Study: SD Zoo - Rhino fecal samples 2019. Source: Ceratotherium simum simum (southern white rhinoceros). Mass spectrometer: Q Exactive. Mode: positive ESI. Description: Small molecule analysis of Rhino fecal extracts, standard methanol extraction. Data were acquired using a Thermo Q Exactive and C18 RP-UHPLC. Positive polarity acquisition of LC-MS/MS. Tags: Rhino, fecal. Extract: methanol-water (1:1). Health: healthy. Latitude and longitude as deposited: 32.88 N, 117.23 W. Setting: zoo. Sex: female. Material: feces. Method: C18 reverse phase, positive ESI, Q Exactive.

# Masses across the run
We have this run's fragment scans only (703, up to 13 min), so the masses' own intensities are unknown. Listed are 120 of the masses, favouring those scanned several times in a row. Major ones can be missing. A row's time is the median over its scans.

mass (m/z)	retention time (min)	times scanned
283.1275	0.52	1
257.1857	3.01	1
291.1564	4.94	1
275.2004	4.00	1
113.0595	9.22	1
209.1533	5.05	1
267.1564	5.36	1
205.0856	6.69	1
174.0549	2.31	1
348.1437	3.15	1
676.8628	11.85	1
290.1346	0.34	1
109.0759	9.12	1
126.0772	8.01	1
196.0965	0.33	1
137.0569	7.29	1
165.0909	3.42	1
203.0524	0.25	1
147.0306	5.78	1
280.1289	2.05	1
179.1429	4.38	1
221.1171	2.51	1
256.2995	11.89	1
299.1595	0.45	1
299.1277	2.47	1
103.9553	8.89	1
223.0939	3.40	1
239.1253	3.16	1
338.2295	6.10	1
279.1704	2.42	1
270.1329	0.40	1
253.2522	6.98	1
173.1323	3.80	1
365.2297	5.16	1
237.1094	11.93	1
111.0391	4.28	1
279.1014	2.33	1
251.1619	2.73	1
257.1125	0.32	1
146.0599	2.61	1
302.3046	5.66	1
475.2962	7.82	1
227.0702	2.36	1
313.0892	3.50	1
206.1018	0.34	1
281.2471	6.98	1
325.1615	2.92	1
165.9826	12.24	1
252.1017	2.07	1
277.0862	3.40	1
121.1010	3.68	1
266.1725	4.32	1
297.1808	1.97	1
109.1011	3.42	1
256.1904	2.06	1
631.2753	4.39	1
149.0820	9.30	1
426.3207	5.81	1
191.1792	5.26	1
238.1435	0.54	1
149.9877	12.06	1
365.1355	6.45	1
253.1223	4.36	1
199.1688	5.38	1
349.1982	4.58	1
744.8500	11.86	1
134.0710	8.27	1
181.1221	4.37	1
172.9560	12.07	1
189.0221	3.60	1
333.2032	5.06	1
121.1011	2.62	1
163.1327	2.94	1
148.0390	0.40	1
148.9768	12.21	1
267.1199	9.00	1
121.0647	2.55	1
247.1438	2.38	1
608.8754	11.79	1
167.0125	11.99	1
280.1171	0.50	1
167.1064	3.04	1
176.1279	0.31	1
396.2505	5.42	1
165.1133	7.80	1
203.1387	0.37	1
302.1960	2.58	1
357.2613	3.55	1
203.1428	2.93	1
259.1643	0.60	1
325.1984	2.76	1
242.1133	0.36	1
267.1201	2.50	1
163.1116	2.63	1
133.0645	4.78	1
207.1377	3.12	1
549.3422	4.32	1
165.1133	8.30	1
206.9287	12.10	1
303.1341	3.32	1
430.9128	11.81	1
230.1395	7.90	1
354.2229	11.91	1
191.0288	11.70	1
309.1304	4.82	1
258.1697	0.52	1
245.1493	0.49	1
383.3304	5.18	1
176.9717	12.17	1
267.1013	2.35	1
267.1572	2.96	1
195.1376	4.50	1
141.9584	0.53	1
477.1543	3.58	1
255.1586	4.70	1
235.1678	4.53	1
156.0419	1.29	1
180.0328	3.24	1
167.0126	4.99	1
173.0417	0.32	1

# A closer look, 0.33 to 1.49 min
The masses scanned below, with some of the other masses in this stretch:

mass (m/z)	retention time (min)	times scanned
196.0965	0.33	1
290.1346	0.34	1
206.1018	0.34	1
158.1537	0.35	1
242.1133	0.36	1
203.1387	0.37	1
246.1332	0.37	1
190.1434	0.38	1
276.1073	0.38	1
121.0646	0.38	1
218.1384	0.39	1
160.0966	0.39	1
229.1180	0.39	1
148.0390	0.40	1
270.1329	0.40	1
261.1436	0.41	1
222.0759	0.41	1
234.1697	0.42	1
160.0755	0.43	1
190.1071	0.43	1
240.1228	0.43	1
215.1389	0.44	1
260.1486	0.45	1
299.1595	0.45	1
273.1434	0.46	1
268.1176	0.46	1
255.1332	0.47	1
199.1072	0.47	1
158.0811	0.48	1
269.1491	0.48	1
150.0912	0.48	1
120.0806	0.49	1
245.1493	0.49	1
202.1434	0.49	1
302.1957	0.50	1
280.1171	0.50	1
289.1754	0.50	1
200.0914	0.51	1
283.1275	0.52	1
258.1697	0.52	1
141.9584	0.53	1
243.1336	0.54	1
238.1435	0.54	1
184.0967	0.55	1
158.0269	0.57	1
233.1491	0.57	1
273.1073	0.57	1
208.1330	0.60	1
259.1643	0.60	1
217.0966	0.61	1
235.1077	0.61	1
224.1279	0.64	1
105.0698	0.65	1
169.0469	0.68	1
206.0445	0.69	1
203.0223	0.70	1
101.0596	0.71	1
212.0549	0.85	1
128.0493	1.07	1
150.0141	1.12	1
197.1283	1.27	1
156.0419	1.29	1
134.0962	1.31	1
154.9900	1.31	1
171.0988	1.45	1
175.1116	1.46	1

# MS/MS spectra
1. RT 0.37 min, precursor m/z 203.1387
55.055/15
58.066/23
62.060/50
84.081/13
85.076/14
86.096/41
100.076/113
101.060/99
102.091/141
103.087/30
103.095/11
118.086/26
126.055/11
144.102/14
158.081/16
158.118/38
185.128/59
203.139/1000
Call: Peaks explained: 185.128 C9H17N2O2+, 102.091 C5H12NO+, 101.060 C5H9O2+, 100.076 C5H10NO+, 86.096 C5H12N+, 62.060 C2H8NO+. Composition C9H19N2O3+; not identified further.

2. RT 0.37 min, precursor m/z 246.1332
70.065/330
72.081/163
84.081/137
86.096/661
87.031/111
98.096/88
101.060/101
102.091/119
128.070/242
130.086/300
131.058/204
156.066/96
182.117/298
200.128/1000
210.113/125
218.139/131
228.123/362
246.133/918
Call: Assigned ions: 228.123 C11H18NO4+, 200.128 C10H18NO3+, 182.117 C10H16NO2+, 130.086 C6H12NO2+, 86.096 C5H12N+, 70.065 C4H8N+. Composition C11H20NO5+; not identified further. Likely class: Carboxylic acids and derivatives.

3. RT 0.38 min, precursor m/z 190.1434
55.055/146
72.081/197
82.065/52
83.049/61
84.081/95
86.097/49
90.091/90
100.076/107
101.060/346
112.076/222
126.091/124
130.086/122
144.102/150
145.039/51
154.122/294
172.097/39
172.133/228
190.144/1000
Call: Fragments: 172.133 C9H18NO2+, 154.122 C9H16NO+, 112.076 C6H10NO+, 101.060 C5H9O2+. C9H20NO3+; most likely C9H19NO3 as [M+H]+. No structure assigned.
Candidates for C9H19NO3 [M+H]+, with the chance of each: CC(O)C(C)NCCCCC(=O)O (in silico) 0.08 | 5-(4-hydroxybutylamino)pentanoic acid, O=C(O)CCCCNCCCCO 0.07 | something else 0.85

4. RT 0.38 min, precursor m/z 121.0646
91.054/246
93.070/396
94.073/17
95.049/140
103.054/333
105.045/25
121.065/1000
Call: Assigned ions: 103.054 C8H7+, 95.049 C6H7O+, 93.070 C7H9+, 91.054 C7H7+. Composition C8H9O+; not identified further.

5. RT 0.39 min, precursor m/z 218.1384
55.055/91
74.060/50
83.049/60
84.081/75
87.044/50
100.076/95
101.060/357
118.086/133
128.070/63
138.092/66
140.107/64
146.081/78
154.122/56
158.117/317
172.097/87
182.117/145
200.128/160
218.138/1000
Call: Fragments: 200.128 C10H18NO3+, 182.117 C10H16NO2+, 158.117 C8H16NO2+, 101.060 C5H9O2+. Composition C10H20NO4+; not identified further.

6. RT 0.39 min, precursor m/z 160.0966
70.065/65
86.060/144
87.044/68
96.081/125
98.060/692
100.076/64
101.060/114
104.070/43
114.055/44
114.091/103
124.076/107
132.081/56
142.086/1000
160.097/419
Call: Peaks explained: 142.086 C7H12NO2+, 98.060 C5H8NO+, 96.081 C6H10N+, 86.060 C4H8NO+. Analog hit: N-methyldeoxynojirimycin | CN1CC(O)C(O)C(O)C1CO | [M+H]+ | delta -18.0106 | -H2O. 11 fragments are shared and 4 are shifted. Ion formula C7H14NO3+. The formula is firmer than the structure.

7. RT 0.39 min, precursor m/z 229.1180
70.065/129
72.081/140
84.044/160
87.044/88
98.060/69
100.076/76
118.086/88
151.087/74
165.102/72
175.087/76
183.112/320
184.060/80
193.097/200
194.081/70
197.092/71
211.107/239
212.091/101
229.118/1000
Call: Peaks explained: 211.107 C10H15N2O3+, 193.097 C10H13N2O2+, 183.112 C9H15N2O2+, 84.044 C4H6NO+, 72.081 C4H10N+, 70.065 C4H8N+. Composition C10H17N2O4+; not identified further.

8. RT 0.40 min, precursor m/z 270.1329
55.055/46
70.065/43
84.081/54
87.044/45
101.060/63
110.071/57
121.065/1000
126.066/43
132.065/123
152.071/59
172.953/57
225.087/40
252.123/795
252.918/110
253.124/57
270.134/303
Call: C13H20NO5+; most likely C13H19NO5 as [M+H]+. No structure assigned.

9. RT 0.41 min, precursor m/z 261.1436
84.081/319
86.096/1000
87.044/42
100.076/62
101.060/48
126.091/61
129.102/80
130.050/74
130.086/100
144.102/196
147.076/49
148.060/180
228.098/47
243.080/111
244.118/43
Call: Fragments: 144.102 C7H14NO2+, 86.096 C5H12N+, 84.081 C5H10N+. C11H21N2O5+; most likely C11H20N2O5 as [M+H]+. No structure assigned.
Candidates for C11H20N2O5 [M+H]+, with the chance of each: Leu-Glu, CC(C)CC(N)C(=O)NC(CCC(=O)O)C(=O)O 0.11 | Isoleucylglutamate, CCC(C)C(N)C(=O)NC(CCC(=O)O)C(=O)O 0.05 | something else 0.84

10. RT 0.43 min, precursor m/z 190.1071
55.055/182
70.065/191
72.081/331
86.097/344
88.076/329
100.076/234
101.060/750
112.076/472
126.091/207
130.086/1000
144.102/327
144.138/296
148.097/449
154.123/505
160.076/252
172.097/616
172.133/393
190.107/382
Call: Assigned product ions: 172.097 C8H14NO3+, 130.086 C6H12NO2+, 101.060 C5H9O2+. Composition C8H16NO4+; not identified further.

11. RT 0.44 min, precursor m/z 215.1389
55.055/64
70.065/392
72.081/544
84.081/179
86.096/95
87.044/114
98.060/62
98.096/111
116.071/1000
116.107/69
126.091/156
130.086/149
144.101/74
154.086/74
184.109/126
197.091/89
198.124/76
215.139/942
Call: C10H19N2O3+; most likely C10H18N2O3 as [M+H]+. No structure assigned.

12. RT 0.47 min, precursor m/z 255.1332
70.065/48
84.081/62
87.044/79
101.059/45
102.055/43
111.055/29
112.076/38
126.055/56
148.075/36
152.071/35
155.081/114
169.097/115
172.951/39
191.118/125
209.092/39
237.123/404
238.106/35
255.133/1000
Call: Fragment formulas: 237.123 C12H17N2O3+, 191.118 C11H15N2O+, 169.097 C8H13N2O2+. Tentative composition C12H19N2O4+.

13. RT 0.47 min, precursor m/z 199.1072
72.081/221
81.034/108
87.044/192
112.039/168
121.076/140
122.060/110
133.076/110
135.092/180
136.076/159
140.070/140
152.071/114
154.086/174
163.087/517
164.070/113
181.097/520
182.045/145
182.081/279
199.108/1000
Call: Fragments: 182.081 C9H12NO3+, 181.097 C9H13N2O2+, 163.087 C9H11N2O+, 72.081 C4H10N+. Composition C9H15N2O3+; not identified further.

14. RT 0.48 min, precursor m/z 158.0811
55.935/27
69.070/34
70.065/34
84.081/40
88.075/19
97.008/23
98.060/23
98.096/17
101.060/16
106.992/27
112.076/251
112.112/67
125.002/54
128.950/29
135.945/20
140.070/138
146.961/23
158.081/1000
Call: Assigned product ions: 140.070 C7H10NO2+, 112.076 C6H10NO+. C7H12NO3+; most likely C7H11NO3 as [M+H]+. No structure assigned.

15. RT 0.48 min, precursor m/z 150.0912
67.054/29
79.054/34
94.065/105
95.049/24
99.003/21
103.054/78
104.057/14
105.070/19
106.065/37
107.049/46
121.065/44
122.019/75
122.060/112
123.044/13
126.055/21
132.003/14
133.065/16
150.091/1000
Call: Composition C9H12NO+; not identified further.

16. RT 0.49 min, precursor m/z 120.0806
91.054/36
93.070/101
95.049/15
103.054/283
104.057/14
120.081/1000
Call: Composition C8H10N+; not identified further.

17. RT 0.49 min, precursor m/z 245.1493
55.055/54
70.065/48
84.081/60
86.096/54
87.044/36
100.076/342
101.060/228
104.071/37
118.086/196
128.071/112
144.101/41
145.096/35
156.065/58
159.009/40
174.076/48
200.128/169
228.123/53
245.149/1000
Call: Fragments: 101.060 C5H9O2+, 100.076 C5H10NO+. Composition C11H21N2O4+; not identified further.

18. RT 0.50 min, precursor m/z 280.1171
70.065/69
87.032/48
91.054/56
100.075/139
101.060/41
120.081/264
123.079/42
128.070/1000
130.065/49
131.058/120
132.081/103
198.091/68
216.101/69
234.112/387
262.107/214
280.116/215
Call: Fragments: 262.107 C14H16NO4+, 234.112 C13H16NO3+, 128.070 C6H10NO2+, 120.081 C8H10N+. Composition C14H18NO5+; not identified further.

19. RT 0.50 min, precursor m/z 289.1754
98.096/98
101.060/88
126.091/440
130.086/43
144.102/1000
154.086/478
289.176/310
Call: Assigned ions: 154.086 C8H12NO2+, 144.102 C7H14NO2+, 126.091 C7H12NO+, 98.096 C6H12N+. Tentative composition C13H25N2O5+.

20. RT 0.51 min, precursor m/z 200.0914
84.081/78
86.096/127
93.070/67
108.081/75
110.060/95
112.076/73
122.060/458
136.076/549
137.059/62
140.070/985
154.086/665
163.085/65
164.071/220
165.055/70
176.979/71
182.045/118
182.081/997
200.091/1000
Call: Peaks explained: 182.081 C9H12NO3+, 154.086 C8H12NO2+, 140.070 C7H10NO2+, 136.076 C8H10NO+. Composition C9H14NO4+; not identified further.

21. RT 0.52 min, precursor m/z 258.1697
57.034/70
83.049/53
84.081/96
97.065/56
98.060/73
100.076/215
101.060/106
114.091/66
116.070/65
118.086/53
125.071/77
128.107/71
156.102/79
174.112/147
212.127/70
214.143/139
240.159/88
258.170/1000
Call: Composition C13H24NO4+; not identified further.

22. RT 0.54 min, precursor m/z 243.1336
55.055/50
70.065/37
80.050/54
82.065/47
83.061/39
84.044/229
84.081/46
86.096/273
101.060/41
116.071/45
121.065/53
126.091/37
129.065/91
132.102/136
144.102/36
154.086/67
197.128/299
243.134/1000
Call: Assigned product ions: 197.128 C10H17N2O2+, 86.096 C5H12N+, 84.044 C4H6NO+. Composition C11H19N2O4+; not identified further.

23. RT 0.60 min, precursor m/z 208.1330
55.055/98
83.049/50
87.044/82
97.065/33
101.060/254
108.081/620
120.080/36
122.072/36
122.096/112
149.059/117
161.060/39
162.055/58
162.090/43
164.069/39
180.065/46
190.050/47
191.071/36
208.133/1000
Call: Peaks explained: 108.081 C7H10N+, 101.060 C5H9O2+. Composition C12H18NO2+; not identified further.

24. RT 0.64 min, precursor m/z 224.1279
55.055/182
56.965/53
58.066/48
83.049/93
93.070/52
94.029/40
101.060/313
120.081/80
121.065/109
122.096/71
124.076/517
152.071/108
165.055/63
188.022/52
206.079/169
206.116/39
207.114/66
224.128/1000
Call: Assigned product ions: 124.076 C7H10NO+, 101.060 C5H9O2+. Composition C12H18NO3+; not identified further.

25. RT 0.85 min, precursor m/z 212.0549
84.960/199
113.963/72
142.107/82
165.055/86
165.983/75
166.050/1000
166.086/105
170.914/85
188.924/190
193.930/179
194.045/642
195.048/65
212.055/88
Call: Fragments: 194.045 C9H8NO4+, 166.050 C8H8NO3+. C9H10NO5+; most likely C9H9NO5 as [M+H]+. No structure assigned.
Candidates for C9H9NO5 [M+H]+, with the chance of each: DIMBOA, COc1ccc2c(c1)OC(O)C(=O)N2O 0.35 | 4-(3,5-dihydroxy-2-pyridinyl)-4-oxobutanoic acid, O=C(O)CCC(=O)c1ncc(O)cc1O 0.04 | O=C(O)CNc1cc(C(=O)O)ccc1O (in silico) 0.03 | something else 0.58

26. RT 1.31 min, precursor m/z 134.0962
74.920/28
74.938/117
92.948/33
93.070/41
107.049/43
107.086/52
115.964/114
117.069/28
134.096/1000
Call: Assigned ions: 107.086 C8H11+, 93.070 C7H9+. Composition C9H12N+; not identified further. Possibly formed in the source.

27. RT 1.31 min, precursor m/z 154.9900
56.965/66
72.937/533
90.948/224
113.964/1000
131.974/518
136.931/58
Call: Likely inorganic or metal-containing ion.

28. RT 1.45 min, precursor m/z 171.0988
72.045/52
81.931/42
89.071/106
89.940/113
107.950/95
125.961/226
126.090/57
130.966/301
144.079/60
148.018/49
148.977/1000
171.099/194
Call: No annotation.

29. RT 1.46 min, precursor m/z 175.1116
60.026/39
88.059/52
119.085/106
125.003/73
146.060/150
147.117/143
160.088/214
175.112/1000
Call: Peaks explained: 147.117 C11H15+, 119.085 C9H11+. Composition C12H15O+; not identified further.

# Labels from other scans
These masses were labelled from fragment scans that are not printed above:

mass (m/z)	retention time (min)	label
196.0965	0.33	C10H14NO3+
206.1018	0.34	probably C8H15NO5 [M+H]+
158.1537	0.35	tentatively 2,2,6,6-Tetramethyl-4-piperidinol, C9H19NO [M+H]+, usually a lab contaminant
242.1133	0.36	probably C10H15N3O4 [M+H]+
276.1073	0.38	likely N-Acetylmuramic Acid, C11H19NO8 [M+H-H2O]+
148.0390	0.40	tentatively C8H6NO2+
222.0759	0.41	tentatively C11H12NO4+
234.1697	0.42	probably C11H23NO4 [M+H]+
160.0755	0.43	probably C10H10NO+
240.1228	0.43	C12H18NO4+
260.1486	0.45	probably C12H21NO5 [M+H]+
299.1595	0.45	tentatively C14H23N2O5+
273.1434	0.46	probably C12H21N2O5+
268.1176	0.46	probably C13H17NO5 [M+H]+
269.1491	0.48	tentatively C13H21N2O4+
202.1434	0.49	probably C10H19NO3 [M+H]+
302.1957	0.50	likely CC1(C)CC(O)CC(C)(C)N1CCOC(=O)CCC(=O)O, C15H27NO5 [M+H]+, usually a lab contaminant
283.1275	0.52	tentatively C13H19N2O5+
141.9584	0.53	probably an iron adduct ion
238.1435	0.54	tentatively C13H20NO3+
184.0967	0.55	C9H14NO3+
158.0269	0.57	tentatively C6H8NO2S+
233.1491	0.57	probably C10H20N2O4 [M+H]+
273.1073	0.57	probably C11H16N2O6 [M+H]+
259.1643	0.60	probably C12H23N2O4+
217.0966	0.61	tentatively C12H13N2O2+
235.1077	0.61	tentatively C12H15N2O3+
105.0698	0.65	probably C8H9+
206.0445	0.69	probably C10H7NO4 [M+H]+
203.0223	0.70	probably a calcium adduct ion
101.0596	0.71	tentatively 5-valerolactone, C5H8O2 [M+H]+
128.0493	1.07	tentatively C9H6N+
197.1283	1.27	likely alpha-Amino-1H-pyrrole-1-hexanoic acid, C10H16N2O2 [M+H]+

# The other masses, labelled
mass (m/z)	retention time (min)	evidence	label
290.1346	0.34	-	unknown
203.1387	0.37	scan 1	C9H19N2O3+
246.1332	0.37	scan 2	C11H20NO5+
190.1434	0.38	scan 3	probably C9H19NO3 [M+H]+
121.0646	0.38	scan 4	C8H9O+
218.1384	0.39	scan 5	C10H20NO4+
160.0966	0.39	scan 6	C7H14NO3+
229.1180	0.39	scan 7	C10H17N2O4+
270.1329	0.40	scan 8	probably C13H19NO5 [M+H]+
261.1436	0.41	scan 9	probably C11H20N2O5 [M+H]+
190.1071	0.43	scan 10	C8H16NO4+
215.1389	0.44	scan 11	probably C10H18N2O3 [M+H]+
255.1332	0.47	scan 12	tentatively C12H19N2O4+
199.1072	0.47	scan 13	C9H15N2O3+
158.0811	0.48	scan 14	probably C7H11NO3 [M+H]+
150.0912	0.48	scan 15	C9H12NO+
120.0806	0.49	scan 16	C8H10N+
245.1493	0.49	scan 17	C11H21N2O4+
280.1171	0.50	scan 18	C14H18NO5+
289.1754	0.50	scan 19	tentatively C13H25N2O5+
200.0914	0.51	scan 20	C9H14NO4+
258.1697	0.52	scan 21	C13H24NO4+
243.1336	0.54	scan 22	C11H19N2O4+
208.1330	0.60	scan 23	C12H18NO2+
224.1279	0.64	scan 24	C12H18NO3+
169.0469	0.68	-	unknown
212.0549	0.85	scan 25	probably C9H9NO5 [M+H]+
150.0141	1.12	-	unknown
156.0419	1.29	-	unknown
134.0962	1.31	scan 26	probably C9H12N+
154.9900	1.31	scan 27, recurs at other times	probably an inorganic or metal-containing ion (perhaps background, or a peak's tail)
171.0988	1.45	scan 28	unknown
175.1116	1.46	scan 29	C12H15O+